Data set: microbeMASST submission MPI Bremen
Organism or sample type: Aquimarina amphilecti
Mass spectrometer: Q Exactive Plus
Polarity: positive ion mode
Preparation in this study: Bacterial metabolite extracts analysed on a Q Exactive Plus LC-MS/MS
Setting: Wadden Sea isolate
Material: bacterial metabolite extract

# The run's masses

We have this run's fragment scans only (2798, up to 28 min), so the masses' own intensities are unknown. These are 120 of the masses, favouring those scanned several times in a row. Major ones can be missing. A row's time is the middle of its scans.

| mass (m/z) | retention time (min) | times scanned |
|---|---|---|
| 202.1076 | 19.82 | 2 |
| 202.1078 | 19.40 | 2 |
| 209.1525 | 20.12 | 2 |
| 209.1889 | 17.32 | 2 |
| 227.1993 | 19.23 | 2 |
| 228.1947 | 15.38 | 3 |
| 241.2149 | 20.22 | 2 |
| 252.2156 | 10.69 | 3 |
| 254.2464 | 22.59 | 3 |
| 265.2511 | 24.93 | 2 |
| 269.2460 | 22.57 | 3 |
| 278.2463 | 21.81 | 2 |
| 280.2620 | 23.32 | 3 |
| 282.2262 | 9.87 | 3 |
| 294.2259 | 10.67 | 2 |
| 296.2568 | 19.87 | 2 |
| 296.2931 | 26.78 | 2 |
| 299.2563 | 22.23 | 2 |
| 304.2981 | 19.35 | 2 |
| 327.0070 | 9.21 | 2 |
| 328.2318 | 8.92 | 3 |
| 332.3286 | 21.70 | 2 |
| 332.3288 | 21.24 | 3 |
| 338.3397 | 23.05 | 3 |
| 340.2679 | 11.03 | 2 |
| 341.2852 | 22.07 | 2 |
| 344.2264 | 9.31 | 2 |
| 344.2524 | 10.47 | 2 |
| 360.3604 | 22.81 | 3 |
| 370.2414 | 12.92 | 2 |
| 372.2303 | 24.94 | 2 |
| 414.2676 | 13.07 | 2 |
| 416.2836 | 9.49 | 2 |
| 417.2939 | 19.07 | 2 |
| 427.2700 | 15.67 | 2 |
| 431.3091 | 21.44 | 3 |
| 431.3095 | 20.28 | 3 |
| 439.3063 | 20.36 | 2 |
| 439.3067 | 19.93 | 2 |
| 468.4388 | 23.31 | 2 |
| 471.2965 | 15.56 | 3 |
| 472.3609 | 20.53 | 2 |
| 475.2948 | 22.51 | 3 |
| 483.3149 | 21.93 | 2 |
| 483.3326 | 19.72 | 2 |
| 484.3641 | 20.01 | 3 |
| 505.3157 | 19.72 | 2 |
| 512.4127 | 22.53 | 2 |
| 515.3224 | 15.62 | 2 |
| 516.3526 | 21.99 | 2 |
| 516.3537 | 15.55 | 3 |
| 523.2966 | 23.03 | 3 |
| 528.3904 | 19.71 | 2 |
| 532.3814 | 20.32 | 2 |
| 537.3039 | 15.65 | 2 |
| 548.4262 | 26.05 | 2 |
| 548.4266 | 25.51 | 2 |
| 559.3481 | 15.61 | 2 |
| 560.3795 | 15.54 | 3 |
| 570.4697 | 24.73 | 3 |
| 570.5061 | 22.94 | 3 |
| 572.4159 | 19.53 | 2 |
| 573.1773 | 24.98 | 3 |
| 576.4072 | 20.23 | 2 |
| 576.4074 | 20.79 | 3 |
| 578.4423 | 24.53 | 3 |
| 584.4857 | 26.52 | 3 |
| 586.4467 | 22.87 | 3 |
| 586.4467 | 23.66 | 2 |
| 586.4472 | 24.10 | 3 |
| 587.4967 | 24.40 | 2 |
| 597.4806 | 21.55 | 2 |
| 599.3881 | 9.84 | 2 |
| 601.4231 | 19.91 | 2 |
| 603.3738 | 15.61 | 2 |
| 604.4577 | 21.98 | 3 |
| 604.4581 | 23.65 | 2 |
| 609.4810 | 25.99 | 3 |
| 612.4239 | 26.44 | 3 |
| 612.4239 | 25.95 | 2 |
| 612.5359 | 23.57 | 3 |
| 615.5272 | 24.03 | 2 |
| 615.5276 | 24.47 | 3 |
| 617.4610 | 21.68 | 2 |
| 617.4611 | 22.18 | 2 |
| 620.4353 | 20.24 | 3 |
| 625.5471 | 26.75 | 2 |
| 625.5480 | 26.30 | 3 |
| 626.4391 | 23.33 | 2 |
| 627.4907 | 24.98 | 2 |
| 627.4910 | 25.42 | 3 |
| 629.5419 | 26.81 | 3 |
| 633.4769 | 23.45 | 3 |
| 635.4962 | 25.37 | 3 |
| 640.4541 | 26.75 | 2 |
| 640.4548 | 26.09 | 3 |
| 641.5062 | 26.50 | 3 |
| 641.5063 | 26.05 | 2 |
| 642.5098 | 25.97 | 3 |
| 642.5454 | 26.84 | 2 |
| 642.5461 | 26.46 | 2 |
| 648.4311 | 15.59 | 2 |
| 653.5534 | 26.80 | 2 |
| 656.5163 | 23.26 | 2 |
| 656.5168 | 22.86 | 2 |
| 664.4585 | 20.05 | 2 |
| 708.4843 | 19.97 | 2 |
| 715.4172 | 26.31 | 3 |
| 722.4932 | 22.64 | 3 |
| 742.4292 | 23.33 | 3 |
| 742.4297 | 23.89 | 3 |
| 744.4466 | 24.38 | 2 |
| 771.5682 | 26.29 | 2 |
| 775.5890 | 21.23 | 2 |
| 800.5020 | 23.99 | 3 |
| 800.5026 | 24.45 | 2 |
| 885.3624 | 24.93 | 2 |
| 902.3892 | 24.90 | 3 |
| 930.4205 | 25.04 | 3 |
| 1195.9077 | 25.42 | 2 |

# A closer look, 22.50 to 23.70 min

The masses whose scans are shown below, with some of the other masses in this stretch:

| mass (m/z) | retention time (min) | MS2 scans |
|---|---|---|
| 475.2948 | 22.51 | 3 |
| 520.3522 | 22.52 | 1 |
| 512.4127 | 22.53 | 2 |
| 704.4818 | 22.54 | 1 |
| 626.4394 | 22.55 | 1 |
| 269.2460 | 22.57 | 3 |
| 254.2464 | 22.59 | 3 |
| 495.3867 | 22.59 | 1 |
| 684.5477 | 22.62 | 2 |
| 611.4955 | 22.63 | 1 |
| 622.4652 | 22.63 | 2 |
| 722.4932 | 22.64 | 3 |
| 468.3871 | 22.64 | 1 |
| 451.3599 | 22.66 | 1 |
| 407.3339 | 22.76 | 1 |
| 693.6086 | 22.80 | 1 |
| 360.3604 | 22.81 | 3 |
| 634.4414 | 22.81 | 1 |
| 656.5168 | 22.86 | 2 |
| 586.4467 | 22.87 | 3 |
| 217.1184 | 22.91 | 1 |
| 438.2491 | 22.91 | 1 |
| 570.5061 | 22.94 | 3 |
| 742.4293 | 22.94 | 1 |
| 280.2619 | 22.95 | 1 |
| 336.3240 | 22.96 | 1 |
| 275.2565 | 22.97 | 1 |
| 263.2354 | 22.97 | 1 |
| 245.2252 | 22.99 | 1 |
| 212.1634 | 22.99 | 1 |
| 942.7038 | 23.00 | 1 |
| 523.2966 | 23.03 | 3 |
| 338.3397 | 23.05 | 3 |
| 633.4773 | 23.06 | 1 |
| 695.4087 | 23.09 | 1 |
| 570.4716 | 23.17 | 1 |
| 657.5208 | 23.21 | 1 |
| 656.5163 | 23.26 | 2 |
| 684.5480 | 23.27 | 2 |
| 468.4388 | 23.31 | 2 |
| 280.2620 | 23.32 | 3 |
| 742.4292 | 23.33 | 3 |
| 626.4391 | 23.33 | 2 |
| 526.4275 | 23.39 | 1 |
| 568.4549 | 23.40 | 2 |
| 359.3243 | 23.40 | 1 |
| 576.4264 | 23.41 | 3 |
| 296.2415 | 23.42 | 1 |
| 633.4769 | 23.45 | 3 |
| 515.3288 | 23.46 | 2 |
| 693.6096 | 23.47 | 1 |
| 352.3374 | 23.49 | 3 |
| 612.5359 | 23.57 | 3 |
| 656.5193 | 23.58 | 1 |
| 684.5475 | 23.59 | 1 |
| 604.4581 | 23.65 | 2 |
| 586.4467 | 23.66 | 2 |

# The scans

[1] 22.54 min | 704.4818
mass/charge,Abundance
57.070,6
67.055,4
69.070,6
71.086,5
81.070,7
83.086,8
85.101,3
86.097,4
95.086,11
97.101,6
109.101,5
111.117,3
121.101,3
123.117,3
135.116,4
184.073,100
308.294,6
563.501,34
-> A weak lead: PS 31:0, C37H72NO10P, [M+H-H2O]+.
Assigned peaks: m/z 563.501 C36H67O4+ (loss of CH4NO5P); m/z 308.294 C20H38NO+; m/z 184.073 C5H15NO4P+; m/z 135.116 C10H15+; m/z 109.101 C8H13+; m/z 97.101 C7H13+; m/z 95.086 C7H11+; m/z 86.097 C5H12N+; m/z 83.086 C6H11+; m/z 81.070 C6H9+; m/z 71.086 C5H11+; m/z 69.070 C5H9+; m/z 57.070 C4H9+

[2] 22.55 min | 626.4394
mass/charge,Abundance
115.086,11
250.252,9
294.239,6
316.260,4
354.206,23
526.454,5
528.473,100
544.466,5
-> Likely formula C33H65NO6S ([M+Na]+, ion C33H65NNaO6S+). Likely class: Fatty Acyls.
Assigned peaks: m/z 528.473 C33H63NNaO2+ (loss of H2O4S); m/z 354.206 C17H33NNaO3S+; m/z 316.260 C19H35NNaO+; m/z 294.239 C16H33NNaO2+; m/z 250.252 C17H32N+
Possible structures for C33H65NO6S [M+Na]+ (probability): CC(C)CCCCCCCCCC=CC(O)C(CS(=O)(=O)O)NC(=O)C(O)CCCCCCCCCCCC(C)C (in silico), p=0.18; CCCCCCCCCCCCC=CC(O)C(CS(=O)(=O)O)NC(=O)C(O)CCCCCCCCCCCCCC, p=0.04; other, p=0.78

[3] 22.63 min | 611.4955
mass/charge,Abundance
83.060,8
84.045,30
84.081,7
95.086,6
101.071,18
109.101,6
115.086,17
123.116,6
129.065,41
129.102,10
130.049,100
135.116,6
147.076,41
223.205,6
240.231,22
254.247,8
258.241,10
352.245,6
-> Likely formula C35H66N2O6 ([M+H]+, ion C35H67N2O6+). Likely class: Carboxylic acids and derivatives.
Assigned peaks: m/z 254.247 C16H32NO+; m/z 240.231 C15H30NO+; m/z 223.205 C15H27O+; m/z 147.076 C5H11N2O3+; m/z 135.116 C10H15+; m/z 130.049 C5H8NO3+; m/z 129.102 C6H13N2O+; m/z 129.065 C5H9N2O2+; m/z 123.116 C9H15+; m/z 115.086 C5H11N2O+; m/z 109.101 C8H13+; m/z 101.071 C4H9N2O+; m/z 95.086 C7H11+; m/z 84.081 C5H10N+; m/z 84.045 C4H6NO+; m/z 83.060 C4H7N2+
Possible structures for C35H66N2O6 [M+H]+ (probability): CC(C)CCCCCCCCCCCC(=O)OC(CCCCCCCCCC(C)C)CC(=O)NC(CCC(N)=O)C(=O)O (in silico), p=0.08; CCCCCCCCCCCCCC(=O)OC(CCCCCCCCCCCCC)CC(=O)NC(CCC(N)=O)C(=O)O (in silico), p=0.03; other, p=0.89

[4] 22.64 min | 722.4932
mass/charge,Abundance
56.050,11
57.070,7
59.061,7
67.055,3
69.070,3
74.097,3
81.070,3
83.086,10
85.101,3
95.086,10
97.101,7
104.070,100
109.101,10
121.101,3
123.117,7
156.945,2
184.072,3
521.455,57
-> Ranked ion formulas (unconfirmed): C37H73NO10P+, score 0.71. Assuming C37H73NO10P+: fragments: 521.455 C33H61O4+, 123.117 C9H15+, 109.101 C8H13+, 104.070 C4H10NO2+, 97.101 C7H13+, 95.086 C7H11+, 83.086 C6H11+, 57.070 C4H9+, 56.050 C3H6N+. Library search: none.

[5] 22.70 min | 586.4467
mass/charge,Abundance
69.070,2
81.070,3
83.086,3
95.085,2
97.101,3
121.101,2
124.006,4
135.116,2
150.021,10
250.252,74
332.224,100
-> Composition C33H64NO5S+; not identified further. Likely class: Fatty Acyls.
Assigned peaks: m/z 332.224 C17H34NO3S+; m/z 250.252 C17H32N+; m/z 150.021 C4H8NO3S+
Possible structures (probability): CC(C)CCCCCCCCCC=CC(O)C(CS(=O)(=O)O)NC(=O)C(O)CCCCCCCCCCCC(C)C as [M+H-H2O]+ (in silico), p=0.17; CCCCCCC=CCCCCCCCC(=O)NC(CS(=O)(=O)O)C(O)C=CCCCCCCCCCCCC as [M+H]+, p=0.06; other, p=0.77

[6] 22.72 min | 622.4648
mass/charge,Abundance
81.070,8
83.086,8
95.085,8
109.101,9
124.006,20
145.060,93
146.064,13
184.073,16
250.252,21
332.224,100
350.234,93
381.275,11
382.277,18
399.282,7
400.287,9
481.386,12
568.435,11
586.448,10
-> Tentative composition C36H64NO7+. This ion alone may not settle the call.

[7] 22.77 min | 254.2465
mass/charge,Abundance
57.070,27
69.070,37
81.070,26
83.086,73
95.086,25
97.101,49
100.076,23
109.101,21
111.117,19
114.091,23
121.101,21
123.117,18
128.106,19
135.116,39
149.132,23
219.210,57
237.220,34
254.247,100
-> Composition C16H32NO+; not identified further. Likely class: Fatty Acyls.
Assigned peaks: m/z 254.247 C16H32NO+ precursor; m/z 237.220 C16H29O+ (loss of NH3); m/z 219.210 C16H27+ (loss of H2O + NH3); m/z 135.116 C10H15+; m/z 128.106 C7H14NO+ (loss of C9H18); m/z 123.117 C9H15+ (loss of C7H17NO); m/z 121.101 C9H13+; m/z 114.091 C6H12NO+ (loss of C10H20); m/z 111.117 C8H15+ (loss of C8H17NO); m/z 109.101 C8H13+ (loss of C8H19NO); m/z 100.076 C5H10NO+ (loss of C11H22); m/z 97.101 C7H13+ (loss of C9H19NO); m/z 95.086 C7H11+ (loss of C9H21NO); m/z 83.086 C6H11+ (loss of C10H21NO); m/z 81.070 C6H9+ (loss of C10H23NO); m/z 69.070 C5H9+ (loss of C11H23NO); m/z 57.070 C4H9+ (loss of C12H23NO)

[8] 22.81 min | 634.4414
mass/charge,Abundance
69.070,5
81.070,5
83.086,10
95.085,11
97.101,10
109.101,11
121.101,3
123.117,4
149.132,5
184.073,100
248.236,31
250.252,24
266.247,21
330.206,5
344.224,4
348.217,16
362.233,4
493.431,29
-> [M+H]+ of PC 25:1, C33H64NO8P (rule-based lipid annotation).
Assigned peaks: m/z 348.217 C20H30NO4+; m/z 330.206 C20H28NO3+; m/z 266.247 C17H32NO+; m/z 250.252 C17H32N+; m/z 248.236 C17H30N+; m/z 184.073 C5H15NO4P+; m/z 149.132 C11H17+; m/z 109.101 C8H13+; m/z 97.101 C7H13+; m/z 95.085 C7H11+; m/z 83.086 C6H11+; m/z 81.070 C6H9+; m/z 69.070 C5H9+

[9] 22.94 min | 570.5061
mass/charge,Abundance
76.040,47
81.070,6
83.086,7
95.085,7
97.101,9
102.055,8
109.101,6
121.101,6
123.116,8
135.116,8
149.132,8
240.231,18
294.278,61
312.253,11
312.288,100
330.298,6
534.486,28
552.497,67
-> Composition C34H68NO5+; not identified further.
Assigned peaks: m/z 552.497 C34H66NO4+ (loss of H2O); m/z 534.486 C34H64NO3+ (loss of 2 H2O); m/z 330.298 C19H40NO3+; m/z 312.253 C18H34NO3+; m/z 294.278 C19H36NO+; m/z 240.231 C15H30NO+; m/z 149.132 C11H17+; m/z 135.116 C10H15+; m/z 123.116 C9H15+; m/z 121.101 C9H13+; m/z 109.101 C8H13+; m/z 102.055 C4H8NO2+; m/z 97.101 C7H13+; m/z 95.085 C7H11+; m/z 83.086 C6H11+; m/z 81.070 C6H9+; m/z 76.040 C2H6NO2+

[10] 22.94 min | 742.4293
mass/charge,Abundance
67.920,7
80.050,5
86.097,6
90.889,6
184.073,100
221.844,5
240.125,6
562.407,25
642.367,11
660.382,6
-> By mass alone: 86.097 C5H12N+, 80.050 C5H6N+. No formula scored well. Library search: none.

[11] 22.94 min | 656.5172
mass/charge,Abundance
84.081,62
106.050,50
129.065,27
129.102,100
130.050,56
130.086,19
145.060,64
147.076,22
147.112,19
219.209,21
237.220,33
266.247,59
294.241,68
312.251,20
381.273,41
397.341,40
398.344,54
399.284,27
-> Likely formula C36H66N2O7 ([M+NH4]+, ion C36H70N3O7+). Likely class: Carboxylic acids and derivatives.
Assigned peaks: m/z 399.284 C21H39N2O5+; m/z 397.341 C23H45N2O3+; m/z 381.273 C21H37N2O4+; m/z 294.241 C18H32NO2+; m/z 266.247 C17H32NO+; m/z 237.220 C16H29O+; m/z 147.112 C6H15N2O2+; m/z 147.076 C5H11N2O3+; m/z 145.060 C5H9N2O3+; m/z 130.086 C6H12NO2+; m/z 130.050 C5H8NO3+; m/z 129.102 C6H13N2O+; m/z 129.065 C5H9N2O2+; m/z 106.050 C3H8NO3+; m/z 84.081 C5H10N+
Possible structures for C36H66N2O7 [M+NH4]+ (probability): CC(C)CCCCCCCC=CCCC(=O)OC(CCCCCCCCCCC(C)C)CC(=O)NCC(=O)NC(CO)C(=O)O, p=0.19; CCCCCC=CCCCCCCCC(=O)OC(CCCCCCCC)CCCCCCC(=O)NCC(=O)NC(CO)C(=O)O, p=0.07; CCCCCC=CCCCCCCCC(=O)OC(CCCCCCC)CCCCCCCC(=O)NCC(=O)NC(CO)C(=O)O (in silico), p=0.03; other, p=0.71

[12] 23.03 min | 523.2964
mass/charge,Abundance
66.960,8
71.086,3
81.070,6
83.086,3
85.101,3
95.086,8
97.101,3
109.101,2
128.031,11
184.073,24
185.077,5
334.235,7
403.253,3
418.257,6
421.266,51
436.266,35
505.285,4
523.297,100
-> Ranked ion formulas (unconfirmed): C25H44N2NaO8+, score 0.51. Top candidate: [M+Na]+ of C25H44N2O8. Assuming C25H44N2NaO8+: fragments: 436.266 C22H39NNaO6+, 421.266 C21H38N2NaO5+, 334.235 C18H33NNaO3+, 128.031 C3H7NNaO3+, 109.101 C8H13+, 97.101 C7H13+, 95.086 C7H11+, 85.101 C6H13+, 83.086 C6H11+, 81.070 C6H9+, 71.086 C5H11+. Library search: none.

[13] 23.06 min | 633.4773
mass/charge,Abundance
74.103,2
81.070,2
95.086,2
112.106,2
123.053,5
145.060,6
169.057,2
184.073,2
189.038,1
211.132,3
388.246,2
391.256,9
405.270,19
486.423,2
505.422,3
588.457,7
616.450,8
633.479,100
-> Tentative composition C35H66N2NaO6+.
Assigned peaks: m/z 633.479 C35H66N2NaO6+ precursor; m/z 588.457 C34H63NNaO5+ (loss of CH3NO); m/z 405.270 C21H38N2NaO4+; m/z 391.256 C20H36N2NaO4+; m/z 388.246 C21H35NNaO4+; m/z 211.132 C12H19O3+; m/z 169.057 C5H10N2NaO3+; m/z 145.060 C5H9N2O3+; m/z 123.053 C4H8N2NaO+; m/z 95.086 C7H11+; m/z 81.070 C6H9+

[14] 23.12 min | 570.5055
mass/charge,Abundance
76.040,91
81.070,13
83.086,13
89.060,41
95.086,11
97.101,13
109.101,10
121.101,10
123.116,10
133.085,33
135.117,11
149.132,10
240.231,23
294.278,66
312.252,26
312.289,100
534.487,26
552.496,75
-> Likely formula C34H67NO5 ([M+H]+, ion C34H68NO5+).
Assigned peaks: m/z 552.496 C34H66NO4+ (loss of H2O); m/z 534.487 C34H64NO3+ (loss of 2 H2O); m/z 312.289 C19H38NO2+; m/z 312.252 C18H34NO3+; m/z 294.278 C19H36NO+; m/z 240.231 C15H30NO+; m/z 149.132 C11H17+; m/z 135.117 C10H15+; m/z 123.116 C9H15+; m/z 121.101 C9H13+; m/z 109.101 C8H13+; m/z 97.101 C7H13+; m/z 95.086 C7H11+; m/z 83.086 C6H11+; m/z 81.070 C6H9+; m/z 76.040 C2H6NO2+

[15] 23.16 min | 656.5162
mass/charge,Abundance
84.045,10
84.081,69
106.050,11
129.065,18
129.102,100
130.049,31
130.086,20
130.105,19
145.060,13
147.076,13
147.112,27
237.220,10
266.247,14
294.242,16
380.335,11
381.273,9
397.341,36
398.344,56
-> Tentative composition C36H70N3O7+. This ion alone may not settle the call.
Assigned peaks: m/z 397.341 C23H45N2O3+; m/z 381.273 C21H37N2O4+; m/z 294.242 C18H32NO2+; m/z 266.247 C17H32NO+; m/z 237.220 C16H29O+; m/z 147.112 C6H15N2O2+; m/z 147.076 C5H11N2O3+; m/z 145.060 C5H9N2O3+; m/z 130.086 C6H12NO2+; m/z 130.049 C5H8NO3+; m/z 129.102 C6H13N2O+; m/z 129.065 C5H9N2O2+; m/z 106.050 C3H8NO3+; m/z 84.081 C5H10N+; m/z 84.045 C4H6NO+

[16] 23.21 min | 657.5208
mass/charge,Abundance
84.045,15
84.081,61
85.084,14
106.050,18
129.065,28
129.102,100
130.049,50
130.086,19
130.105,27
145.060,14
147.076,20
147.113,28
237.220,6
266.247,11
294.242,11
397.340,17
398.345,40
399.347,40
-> By mass alone: 147.113 C6H15N2O2+, 147.076 C5H11N2O3+, 145.060 C5H9N2O3+, 130.086 C6H12NO2+, 130.049 C5H8NO3+, 129.102 C6H13N2O+, 129.065 C5H9N2O2+, 106.050 C3H8NO3+, 84.081 C5H10N+, 84.045 C4H6NO+. Ranked ion formulas (unconfirmed): C37H73N2O5S+, score 0.27. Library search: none.

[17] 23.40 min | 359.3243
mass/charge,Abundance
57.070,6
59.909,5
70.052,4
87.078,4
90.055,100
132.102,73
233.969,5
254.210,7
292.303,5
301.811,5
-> Likely formula C20H39NO3 ([M+NH4]+, ion C20H43N2O3+). Likely class: Carboxylic acids and derivatives.
Assigned peaks: m/z 132.102 C6H14NO2+; m/z 90.055 C3H8NO2+; m/z 57.070 C4H9+

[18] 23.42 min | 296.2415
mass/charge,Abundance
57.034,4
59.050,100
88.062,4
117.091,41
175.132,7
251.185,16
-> Likely formula C14H30O5 ([M+NH4]+, ion C14H34NO5+).
Assigned peaks: m/z 251.185 C12H27O5+ (loss of C2H7N); m/z 117.091 C6H13O2+; m/z 59.050 C3H7O+
Possible structures for C14H30O5 [M+NH4]+ (probability): CCOCC(C)OCC(C)OCC(C)OCC(C)O, p=0.27; 2-[2-[2-(2-ethoxypropoxy)propoxy]propoxy]propan-1-ol, CCOC(C)COC(C)COC(C)COC(C)CO, p=0.08; CCOCCCOCCCOCCCOCCCO (in silico), p=0.03; other, p=0.62

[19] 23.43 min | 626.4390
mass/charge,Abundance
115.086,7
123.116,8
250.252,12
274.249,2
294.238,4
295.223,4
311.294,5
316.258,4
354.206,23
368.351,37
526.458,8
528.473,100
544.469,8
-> Likely formula C33H65NO6S ([M+Na]+, ion C33H65NNaO6S+). Likely class: Fatty Acyls.
Assigned peaks: m/z 544.469 C33H63NNaO3+ (loss of H2O3S); m/z 528.473 C33H63NNaO2+ (loss of H2O4S); m/z 368.351 C23H46NO2+; m/z 354.206 C17H33NNaO3S+; m/z 311.294 C20H39O2+; m/z 250.252 C17H32N+; m/z 123.116 C9H15+
Possible structures for C33H65NO6S [M+Na]+ (probability): CC(C)CCCCCCCCCC=CC(O)C(CS(=O)(=O)O)NC(=O)C(O)CCCCCCCCCCCC(C)C (in silico), p=0.18; CCCCCCCCCCCCC=CC(O)C(CS(=O)(=O)O)NC(=O)C(O)CCCCCCCCCCCCCC, p=0.04; other, p=0.78

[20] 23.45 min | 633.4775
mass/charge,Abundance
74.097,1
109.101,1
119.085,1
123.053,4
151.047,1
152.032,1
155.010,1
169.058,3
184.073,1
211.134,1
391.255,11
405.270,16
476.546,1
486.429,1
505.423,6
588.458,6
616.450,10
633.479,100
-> Tentative composition C35H66N2NaO6+.
Assigned peaks: m/z 633.479 C35H66N2NaO6+ precursor; m/z 588.458 C34H63NNaO5+ (loss of CH3NO); m/z 405.270 C21H38N2NaO4+; m/z 391.255 C20H36N2NaO4+; m/z 169.058 C5H10N2NaO3+; m/z 152.032 C5H7NNaO3+; m/z 151.047 C5H8N2NaO2+; m/z 123.053 C4H8N2NaO+; m/z 119.085 C9H11+; m/z 109.101 C8H13+; m/z 74.097 C4H12N+

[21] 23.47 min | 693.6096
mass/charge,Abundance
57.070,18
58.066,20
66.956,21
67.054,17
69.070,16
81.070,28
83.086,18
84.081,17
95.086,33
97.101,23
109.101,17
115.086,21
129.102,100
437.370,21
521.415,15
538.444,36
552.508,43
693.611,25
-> Likely formula C42H80N2O5 ([M+H]+, ion C42H81N2O5+). Likely class: Carboxylic acids and derivatives.
Assigned peaks: m/z 693.611 C42H81N2O5+ precursor; m/z 538.444 C32H60NO5+ (loss of C10H21N); m/z 129.102 C6H13N2O+; m/z 115.086 C5H11N2O+; m/z 109.101 C8H13+; m/z 97.101 C7H13+; m/z 95.086 C7H11+; m/z 84.081 C5H10N+; m/z 83.086 C6H11+; m/z 81.070 C6H9+; m/z 69.070 C5H9+; m/z 67.054 C5H7+; m/z 58.066 C3H8N+; m/z 57.070 C4H9+
Possible structures for C42H80N2O5 [M+H]+ (probability): CCCCCCCCC=CCCCCCCCC(=O)OC(CCCCCCCCCCCCCCC)CC(=O)NC(CCCCN)C(=O)O (in silico), p=0.07; CCCCCCCCCCCCCCCC(CC(=O)NC(CCCN)C(=O)O)OC(=O)CCCCCCCCCC1CC1CCCCCC, p=0.03; other, p=0.90

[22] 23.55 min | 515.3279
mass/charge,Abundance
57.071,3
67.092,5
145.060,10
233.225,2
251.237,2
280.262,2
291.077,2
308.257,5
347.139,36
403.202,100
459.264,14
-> Likely formula C31H47O4P ([M+H]+, ion C31H48O4P+).
Assigned peaks: m/z 459.264 C27H40O4P+ (loss of C4H8); m/z 403.202 C23H32O4P+ (loss of C8H16); m/z 347.139 C19H24O4P+ (loss of C12H24)

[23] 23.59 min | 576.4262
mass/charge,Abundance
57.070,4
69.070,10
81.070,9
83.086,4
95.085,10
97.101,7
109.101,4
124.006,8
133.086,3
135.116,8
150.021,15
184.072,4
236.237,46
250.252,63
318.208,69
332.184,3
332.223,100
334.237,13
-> Likely formula C31H61NO6S ([M+H]+, ion C31H62NO6S+). Likely class: Fatty Acyls.
Assigned peaks: m/z 318.208 C16H32NO3S+; m/z 250.252 C17H32N+; m/z 236.237 C16H30N+; m/z 150.021 C4H8NO3S+; m/z 135.116 C10H15+; m/z 124.006 C2H6NO3S+; m/z 97.101 C7H13+; m/z 95.085 C7H11+; m/z 83.086 C6H11+; m/z 81.070 C6H9+; m/z 69.070 C5H9+; m/z 57.070 C4H9+

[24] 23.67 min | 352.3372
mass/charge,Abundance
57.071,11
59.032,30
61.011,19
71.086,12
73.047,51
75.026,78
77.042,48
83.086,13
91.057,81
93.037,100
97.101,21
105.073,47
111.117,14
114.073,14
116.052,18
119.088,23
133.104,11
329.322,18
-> By mass alone: 111.117 C8H15+, 97.101 C7H13+, 83.086 C6H11+, 71.086 C5H11+. No formula scored well. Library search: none.

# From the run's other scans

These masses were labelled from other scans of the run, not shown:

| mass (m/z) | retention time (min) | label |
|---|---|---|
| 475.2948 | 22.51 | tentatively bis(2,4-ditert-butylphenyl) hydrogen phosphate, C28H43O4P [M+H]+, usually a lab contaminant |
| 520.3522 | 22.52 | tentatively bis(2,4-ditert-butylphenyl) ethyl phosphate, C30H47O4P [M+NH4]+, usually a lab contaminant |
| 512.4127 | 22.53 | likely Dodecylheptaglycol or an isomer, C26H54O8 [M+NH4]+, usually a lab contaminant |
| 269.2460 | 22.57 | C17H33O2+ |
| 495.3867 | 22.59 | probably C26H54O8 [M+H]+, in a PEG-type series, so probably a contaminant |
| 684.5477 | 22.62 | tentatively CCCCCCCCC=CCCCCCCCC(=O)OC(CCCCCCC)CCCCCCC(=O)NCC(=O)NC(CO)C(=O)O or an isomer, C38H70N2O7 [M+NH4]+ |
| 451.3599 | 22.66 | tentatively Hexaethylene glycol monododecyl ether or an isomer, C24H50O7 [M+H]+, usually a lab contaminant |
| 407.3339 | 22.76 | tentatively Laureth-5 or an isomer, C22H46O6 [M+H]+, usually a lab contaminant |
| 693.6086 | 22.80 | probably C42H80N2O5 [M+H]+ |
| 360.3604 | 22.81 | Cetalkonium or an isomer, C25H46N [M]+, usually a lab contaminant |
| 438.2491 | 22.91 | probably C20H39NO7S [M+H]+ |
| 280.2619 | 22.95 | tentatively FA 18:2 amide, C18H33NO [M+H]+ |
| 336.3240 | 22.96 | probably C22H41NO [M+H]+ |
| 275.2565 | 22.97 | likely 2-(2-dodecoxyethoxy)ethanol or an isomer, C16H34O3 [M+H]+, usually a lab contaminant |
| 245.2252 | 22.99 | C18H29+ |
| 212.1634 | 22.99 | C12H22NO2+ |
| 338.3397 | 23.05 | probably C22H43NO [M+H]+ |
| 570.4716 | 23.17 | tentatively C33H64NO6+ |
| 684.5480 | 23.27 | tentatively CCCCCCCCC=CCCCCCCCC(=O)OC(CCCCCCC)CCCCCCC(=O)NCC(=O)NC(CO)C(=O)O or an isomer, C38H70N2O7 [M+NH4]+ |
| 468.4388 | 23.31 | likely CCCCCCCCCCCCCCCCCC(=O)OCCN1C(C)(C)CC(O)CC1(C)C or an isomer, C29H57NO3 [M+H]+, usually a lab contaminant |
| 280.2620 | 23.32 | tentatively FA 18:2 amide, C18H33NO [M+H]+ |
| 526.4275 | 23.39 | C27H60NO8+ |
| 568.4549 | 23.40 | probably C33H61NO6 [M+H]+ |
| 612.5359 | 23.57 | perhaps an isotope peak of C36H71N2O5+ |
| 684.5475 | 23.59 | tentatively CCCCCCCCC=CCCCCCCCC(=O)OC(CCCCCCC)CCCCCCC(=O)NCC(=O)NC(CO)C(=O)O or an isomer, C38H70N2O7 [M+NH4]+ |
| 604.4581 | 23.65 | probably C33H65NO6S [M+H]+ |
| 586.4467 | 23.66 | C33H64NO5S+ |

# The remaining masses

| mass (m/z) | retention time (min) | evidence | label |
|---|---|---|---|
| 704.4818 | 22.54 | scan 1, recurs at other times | tentatively PS 31:0, C37H72NO10P [M+H-H2O]+ (perhaps background, or a peak's tail) |
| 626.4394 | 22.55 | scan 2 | probably C33H65NO6S [M+Na]+ |
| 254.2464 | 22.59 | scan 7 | C16H32NO+ |
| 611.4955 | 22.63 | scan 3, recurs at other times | probably C35H66N2O6 [M+H]+ (perhaps background, or a peak's tail) |
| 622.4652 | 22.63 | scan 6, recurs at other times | tentatively C36H64NO7+ (perhaps background, or a peak's tail) |
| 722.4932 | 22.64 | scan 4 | unassigned |
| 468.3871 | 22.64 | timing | probably [M+NH4]+ of the molecule that gives 451.3599 (tentatively Hexaethylene glycol monododecyl ether or an isomer), usually a lab contaminant |
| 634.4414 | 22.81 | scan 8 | PC 25:1, C33H64NO8P [M+H]+ |
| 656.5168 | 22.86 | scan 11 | probably C36H66N2O7 [M+NH4]+ |
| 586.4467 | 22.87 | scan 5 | C33H64NO5S+ |
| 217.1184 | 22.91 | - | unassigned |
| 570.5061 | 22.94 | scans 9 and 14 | probably C34H67NO5 [M+H]+ |
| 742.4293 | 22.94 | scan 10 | unassigned |
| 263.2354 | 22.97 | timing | probably [M+H-NH3]+ of the molecule that gives 280.2619 (tentatively FA 18:2 amide) |
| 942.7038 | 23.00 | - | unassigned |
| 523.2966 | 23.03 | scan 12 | unassigned |
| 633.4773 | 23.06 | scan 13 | tentatively C35H66N2NaO6+ |
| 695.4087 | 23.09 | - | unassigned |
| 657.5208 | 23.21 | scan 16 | unassigned |
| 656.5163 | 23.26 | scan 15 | tentatively C36H70N3O7+ |
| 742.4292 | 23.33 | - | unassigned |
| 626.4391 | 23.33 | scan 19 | probably C33H65NO6S [M+Na]+ |
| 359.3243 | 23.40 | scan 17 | probably C20H39NO3 [M+NH4]+ |
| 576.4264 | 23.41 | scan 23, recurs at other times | probably C31H61NO6S [M+H]+ (perhaps background, or a peak's tail) |
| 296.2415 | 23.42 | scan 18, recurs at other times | probably C14H30O5 [M+NH4]+ (perhaps background, or a peak's tail) |
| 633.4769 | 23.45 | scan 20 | tentatively C35H66N2NaO6+ |
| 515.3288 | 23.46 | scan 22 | probably C31H47O4P [M+H]+ |
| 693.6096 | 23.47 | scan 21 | probably C42H80N2O5 [M+H]+ |
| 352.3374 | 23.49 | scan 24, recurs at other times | unassigned (perhaps background, or a peak's tail) |
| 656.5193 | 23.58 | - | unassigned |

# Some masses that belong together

- At 22.66 min, 2 masses probably come from one molecule, tentatively Hexaethylene glycol monododecyl ether or an isomer (C24H50O7), usually a lab contaminant: 451.3599 [M+H]+ and 468.3871 [M+NH4]+.
- At 22.95 min, 2 masses probably come from one molecule, tentatively FA 18:2 amide (C18H33NO): 280.2619 [M+H]+ and 263.2354 [M+H-NH3]+.